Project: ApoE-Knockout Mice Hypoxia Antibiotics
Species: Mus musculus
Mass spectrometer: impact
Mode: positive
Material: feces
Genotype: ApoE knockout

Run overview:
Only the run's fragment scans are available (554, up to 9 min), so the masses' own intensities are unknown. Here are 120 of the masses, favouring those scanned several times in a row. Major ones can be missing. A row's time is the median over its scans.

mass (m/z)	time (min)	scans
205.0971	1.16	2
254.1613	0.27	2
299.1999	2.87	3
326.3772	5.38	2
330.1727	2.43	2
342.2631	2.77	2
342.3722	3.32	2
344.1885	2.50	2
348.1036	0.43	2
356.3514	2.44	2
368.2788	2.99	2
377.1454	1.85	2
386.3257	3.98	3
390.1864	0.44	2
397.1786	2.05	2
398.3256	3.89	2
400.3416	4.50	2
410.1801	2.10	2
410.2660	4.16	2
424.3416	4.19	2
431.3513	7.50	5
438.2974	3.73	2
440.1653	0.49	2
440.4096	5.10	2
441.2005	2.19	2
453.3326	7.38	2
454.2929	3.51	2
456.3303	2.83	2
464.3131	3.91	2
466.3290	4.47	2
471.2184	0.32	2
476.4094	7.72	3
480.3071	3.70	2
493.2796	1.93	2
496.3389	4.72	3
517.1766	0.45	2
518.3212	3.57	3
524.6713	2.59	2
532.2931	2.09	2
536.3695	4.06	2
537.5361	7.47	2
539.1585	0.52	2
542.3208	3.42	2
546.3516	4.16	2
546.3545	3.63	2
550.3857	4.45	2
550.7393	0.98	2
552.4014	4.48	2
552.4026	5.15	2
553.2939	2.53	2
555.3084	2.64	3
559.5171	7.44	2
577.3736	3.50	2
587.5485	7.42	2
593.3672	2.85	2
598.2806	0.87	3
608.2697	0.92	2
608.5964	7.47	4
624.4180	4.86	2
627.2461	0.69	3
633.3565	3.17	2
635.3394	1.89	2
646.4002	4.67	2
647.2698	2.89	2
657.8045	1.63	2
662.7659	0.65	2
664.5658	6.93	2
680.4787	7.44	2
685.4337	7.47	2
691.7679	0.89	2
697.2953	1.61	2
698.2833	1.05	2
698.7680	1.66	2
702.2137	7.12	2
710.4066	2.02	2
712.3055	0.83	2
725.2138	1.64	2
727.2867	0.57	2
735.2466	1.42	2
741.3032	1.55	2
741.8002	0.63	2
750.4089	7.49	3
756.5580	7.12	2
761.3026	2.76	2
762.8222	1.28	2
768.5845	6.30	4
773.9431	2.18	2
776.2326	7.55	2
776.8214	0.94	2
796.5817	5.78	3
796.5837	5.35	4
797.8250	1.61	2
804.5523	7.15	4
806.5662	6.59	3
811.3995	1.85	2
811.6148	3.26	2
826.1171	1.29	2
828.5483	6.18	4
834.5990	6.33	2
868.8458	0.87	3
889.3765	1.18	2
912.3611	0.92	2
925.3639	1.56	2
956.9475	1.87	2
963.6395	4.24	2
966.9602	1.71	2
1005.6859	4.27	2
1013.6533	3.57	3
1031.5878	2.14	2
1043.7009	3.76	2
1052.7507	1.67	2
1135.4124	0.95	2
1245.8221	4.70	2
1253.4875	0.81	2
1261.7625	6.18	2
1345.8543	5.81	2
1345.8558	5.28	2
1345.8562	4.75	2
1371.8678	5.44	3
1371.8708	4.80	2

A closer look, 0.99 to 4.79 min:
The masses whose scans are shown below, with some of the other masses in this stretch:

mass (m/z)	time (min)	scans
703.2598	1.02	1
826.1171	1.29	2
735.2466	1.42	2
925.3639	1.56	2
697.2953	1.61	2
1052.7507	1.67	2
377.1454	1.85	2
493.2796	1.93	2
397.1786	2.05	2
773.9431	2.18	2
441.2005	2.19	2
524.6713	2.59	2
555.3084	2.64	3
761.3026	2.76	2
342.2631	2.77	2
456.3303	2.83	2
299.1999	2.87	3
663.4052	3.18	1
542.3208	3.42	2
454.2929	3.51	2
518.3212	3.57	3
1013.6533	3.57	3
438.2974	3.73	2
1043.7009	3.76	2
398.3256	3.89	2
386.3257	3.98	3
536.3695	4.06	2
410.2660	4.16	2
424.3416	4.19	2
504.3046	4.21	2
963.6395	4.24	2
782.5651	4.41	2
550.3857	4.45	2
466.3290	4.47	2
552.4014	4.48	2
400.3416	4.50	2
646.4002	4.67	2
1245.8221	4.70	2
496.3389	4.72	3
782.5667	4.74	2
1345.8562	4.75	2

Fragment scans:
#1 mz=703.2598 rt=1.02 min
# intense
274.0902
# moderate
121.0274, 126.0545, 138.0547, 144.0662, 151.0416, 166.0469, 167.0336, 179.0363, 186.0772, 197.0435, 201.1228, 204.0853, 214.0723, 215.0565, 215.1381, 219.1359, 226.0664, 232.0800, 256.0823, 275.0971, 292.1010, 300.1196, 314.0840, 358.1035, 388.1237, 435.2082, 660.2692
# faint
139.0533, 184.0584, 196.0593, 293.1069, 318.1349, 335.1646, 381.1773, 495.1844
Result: By mass alone: 138.0547 C7H8NO2+. Formula: undetermined. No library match.

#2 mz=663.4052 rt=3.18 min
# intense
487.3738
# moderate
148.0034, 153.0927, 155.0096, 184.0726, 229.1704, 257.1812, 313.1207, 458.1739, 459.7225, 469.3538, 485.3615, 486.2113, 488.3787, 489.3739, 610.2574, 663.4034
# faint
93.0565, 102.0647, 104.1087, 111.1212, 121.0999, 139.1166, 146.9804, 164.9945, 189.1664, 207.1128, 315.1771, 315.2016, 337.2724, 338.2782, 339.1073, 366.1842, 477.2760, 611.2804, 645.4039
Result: Mass differences fit C6H8O6 to 487.3738. Best ion formula, uncertain: C35H60NaO10+. This scan alone may not settle the call. Confidence 0.77.

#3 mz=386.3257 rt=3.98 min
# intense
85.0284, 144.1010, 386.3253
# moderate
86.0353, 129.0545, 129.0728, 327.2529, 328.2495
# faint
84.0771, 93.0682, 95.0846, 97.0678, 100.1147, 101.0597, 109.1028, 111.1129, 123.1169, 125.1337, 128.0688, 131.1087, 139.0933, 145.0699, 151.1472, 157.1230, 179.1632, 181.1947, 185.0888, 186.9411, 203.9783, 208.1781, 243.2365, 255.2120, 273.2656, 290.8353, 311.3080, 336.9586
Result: Fragments: 327.2529 C19H35O4+, 144.1010 C7H14NO2+, 85.0284 C4H5O2+. Level 3: CAR 15:0 | C22H43NO4 | [M+H]+. Branching and the place of the chain on the backbone are not determined.

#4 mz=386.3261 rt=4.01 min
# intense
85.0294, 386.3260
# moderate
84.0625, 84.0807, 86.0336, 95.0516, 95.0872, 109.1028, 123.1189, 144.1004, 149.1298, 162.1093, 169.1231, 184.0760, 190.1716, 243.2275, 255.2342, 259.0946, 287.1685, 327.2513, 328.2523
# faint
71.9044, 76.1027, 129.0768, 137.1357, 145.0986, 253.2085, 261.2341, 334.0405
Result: Assigned product ions: 327.2513 C19H35O4+, 84.0807 C5H10N+. CAR 15:0, C22H43NO4, [M+H]+; acylcarnitine by its class-specific fragments. The spectrum gives chain length, not branching or attachment site.

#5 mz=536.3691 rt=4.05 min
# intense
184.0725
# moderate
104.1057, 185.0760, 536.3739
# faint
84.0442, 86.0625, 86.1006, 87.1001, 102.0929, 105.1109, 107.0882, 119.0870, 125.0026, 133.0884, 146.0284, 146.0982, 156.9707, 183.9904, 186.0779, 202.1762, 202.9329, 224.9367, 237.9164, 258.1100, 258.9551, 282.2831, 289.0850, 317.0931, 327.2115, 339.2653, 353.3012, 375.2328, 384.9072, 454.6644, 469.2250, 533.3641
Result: Assigned product ions: 258.1100 C8H21NO6P+, 184.0725 C5H15NO4P+, 84.0442 C4H6NO+. LPC 19:1, C27H54NO7P, [M+H]+; lysophosphatidylcholine by its class-specific fragments.

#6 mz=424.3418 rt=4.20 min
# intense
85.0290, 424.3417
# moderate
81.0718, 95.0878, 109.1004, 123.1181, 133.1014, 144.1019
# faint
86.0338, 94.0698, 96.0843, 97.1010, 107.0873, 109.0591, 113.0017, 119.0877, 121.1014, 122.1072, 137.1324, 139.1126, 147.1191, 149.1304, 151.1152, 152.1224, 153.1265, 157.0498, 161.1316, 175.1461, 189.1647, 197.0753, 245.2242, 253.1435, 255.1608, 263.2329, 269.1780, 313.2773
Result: Composition C25H46NO4+; not identified further. Confidence 0.99. Likely class: Fatty Acyls.

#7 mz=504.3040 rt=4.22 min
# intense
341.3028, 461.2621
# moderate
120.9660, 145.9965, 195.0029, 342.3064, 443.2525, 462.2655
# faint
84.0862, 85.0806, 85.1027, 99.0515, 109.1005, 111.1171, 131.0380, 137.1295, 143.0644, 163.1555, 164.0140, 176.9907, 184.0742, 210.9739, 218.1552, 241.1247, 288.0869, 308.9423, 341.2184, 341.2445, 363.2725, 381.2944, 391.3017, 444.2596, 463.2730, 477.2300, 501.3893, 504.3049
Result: Likely the lipid LPE 18:0 (C23H48NO7P, [M+Na]+). This scan alone may not settle the call. Confidence 0.71.

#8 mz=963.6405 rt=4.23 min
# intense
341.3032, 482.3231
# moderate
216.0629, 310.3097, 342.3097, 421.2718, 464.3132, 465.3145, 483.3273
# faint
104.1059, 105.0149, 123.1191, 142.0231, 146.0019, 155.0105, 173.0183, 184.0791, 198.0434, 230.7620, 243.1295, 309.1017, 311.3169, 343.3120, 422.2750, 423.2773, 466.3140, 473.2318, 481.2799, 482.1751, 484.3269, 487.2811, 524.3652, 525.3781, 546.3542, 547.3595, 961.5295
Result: Appears at about the same time as scan 7, and together they fit one molecule, C23H48NO7P, as [M+Na]+ there and [2M+H]+ here. That would make the ion C46H97N2O14P2+.

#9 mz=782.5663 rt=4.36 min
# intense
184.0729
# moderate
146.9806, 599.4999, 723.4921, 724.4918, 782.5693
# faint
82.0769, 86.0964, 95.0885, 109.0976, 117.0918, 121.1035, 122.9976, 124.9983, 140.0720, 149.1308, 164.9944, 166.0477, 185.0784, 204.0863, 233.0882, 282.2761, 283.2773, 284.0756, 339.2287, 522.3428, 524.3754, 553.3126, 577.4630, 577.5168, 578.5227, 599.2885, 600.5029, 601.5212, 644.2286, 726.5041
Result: Composition C42H82NNaO8P+; not identified further. Confidence 0.97. Likely class: Glycerophospholipids.

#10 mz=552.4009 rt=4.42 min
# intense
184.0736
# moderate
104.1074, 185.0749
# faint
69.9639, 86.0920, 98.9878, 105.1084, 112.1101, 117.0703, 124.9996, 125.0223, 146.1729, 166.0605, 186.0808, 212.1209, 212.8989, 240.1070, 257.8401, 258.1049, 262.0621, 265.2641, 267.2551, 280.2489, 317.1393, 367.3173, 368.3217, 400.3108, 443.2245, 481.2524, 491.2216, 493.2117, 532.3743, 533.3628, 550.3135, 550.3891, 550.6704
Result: Fragment formulas: 184.0736 C5H15NO4P+, 124.9996 C2H6O4P+, 104.1074 C5H14NO+. Level 3: LPC 20:0 | C28H58NO7P | [M+H]+. The spectrum gives chain length, not branching or attachment site.

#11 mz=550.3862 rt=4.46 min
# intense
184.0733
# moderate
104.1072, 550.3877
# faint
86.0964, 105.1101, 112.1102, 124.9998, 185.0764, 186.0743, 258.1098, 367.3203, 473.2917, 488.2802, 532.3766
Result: Assigned product ions: 184.0733 C5H15NO4P+, 104.1072 C5H14NO+. Lipid: LPC 20:1 (C28H56NO7P, [M+H]+). The chain is known only by its carbons and double bonds.

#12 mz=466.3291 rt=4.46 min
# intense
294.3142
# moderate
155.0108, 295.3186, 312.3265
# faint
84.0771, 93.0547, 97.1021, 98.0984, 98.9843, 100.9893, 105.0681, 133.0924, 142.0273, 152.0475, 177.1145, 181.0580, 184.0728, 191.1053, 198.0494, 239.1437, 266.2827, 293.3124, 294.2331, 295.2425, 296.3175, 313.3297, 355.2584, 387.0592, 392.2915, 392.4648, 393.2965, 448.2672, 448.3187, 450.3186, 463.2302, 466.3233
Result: Likely formula C23H48NO6P ([M+H]+, ion C23H49NO6P+). Confidence 0.96. Likely class: Glycerophospholipids.
Structure candidates for C23H48NO6P [M+H]+, most likely first: CCCCCCCCC=CCCCCCCCCNCCOP(=O)(O)OCC(O)CO (in silico), p=9% | something else, p=91%

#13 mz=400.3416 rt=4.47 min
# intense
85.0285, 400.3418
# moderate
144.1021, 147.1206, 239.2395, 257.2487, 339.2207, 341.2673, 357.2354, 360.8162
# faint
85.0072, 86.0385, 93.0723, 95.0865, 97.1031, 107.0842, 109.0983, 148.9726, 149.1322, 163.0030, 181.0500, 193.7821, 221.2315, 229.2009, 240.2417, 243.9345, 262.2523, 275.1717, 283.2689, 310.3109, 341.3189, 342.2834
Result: Lipid: CAR 16:0 (C23H45NO4, [M+H]+).

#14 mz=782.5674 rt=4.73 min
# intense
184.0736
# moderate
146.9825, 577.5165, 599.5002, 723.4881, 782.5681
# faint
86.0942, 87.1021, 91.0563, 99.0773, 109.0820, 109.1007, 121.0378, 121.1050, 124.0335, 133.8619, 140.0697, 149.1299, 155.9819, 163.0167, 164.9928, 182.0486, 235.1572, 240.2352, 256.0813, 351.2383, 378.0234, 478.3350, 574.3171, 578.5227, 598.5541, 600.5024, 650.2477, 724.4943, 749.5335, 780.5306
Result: Composition C42H82NNaO8P+; not identified further. Confidence 0.97. Likely class: Glycerophospholipids.

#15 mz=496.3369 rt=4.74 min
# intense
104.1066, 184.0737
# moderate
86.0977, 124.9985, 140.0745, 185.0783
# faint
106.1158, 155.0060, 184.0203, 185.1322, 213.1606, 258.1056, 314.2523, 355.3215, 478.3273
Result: Fragment formulas: 355.3215 C22H43O3+, 185.1322 C14H17+, 184.0737 C5H15NO4P+, 104.1066 C5H14NO+. Fragments are those of a lysophosphatidylcholine. Mass fits LPC 16:0, C24H50NO7P, as [M+H]+.

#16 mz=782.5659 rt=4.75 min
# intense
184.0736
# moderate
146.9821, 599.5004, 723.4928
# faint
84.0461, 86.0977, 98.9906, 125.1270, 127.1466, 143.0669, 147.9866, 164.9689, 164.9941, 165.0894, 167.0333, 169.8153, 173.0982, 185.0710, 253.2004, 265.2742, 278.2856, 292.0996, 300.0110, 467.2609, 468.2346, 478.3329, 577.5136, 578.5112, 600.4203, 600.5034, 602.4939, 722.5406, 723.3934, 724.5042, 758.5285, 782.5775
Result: Composition C42H82NNaO8P+; not identified further. Confidence 0.97. Likely class: Glycerophospholipids.

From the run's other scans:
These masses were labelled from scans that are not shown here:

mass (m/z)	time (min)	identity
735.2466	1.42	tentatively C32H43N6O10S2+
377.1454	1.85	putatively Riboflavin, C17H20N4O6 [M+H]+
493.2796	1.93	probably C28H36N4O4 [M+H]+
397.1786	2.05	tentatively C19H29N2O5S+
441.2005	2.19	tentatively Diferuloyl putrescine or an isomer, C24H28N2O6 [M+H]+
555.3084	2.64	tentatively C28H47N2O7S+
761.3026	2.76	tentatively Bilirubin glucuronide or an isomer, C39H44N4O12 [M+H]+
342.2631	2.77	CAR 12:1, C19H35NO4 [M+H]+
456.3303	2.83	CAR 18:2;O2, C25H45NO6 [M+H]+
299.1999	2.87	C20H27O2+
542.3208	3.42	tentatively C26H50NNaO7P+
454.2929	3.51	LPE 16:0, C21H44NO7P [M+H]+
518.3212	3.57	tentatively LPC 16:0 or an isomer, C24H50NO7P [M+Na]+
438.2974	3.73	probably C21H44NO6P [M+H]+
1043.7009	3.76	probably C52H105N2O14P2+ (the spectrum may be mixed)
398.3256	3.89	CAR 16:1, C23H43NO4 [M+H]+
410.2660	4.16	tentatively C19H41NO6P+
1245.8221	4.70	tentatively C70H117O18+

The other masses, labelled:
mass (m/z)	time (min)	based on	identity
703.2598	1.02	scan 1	unknown
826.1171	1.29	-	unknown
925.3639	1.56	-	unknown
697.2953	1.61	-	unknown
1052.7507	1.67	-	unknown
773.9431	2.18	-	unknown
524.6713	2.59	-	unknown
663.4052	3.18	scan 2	tentatively C35H60NaO10+
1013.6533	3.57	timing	probably [2M+Na]+ of the molecule that gives 518.3212 (tentatively LPC 16:0 or an isomer)
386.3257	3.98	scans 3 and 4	CAR 15:0, C22H43NO4 [M+H]+
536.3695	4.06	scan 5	LPC 19:1, C27H54NO7P [M+H]+
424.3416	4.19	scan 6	C25H46NO4+
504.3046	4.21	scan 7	likely LPE 18:0, C23H48NO7P [M+Na]+
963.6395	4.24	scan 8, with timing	probably [2M+H]+ of the molecule that gives 504.3046 (likely LPE 18:0)
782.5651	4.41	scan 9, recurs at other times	C42H82NNaO8P+ (perhaps background, or a peak's tail)
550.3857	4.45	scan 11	LPC 20:1, C28H56NO7P [M+H]+
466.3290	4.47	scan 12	probably C23H48NO6P [M+H]+
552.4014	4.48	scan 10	LPC 20:0, C28H58NO7P [M+H]+
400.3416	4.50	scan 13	CAR 16:0, C23H45NO4 [M+H]+
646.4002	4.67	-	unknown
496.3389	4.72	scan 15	LPC 16:0, C24H50NO7P [M+H]+
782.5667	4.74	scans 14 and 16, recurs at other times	C42H82NNaO8P+ (perhaps background, or a peak's tail)
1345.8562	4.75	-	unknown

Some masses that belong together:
- At 3.57 min, 2 masses probably come from one molecule, tentatively LPC 16:0 or an isomer (C24H50NO7P): 518.3212 [M+Na]+ and 1013.6533 [2M+Na]+.
- At 4.21 min, 2 masses probably come from one molecule, likely LPE 18:0 (C23H48NO7P): 504.3046 [M+Na]+ and 963.6395 [2M+H]+.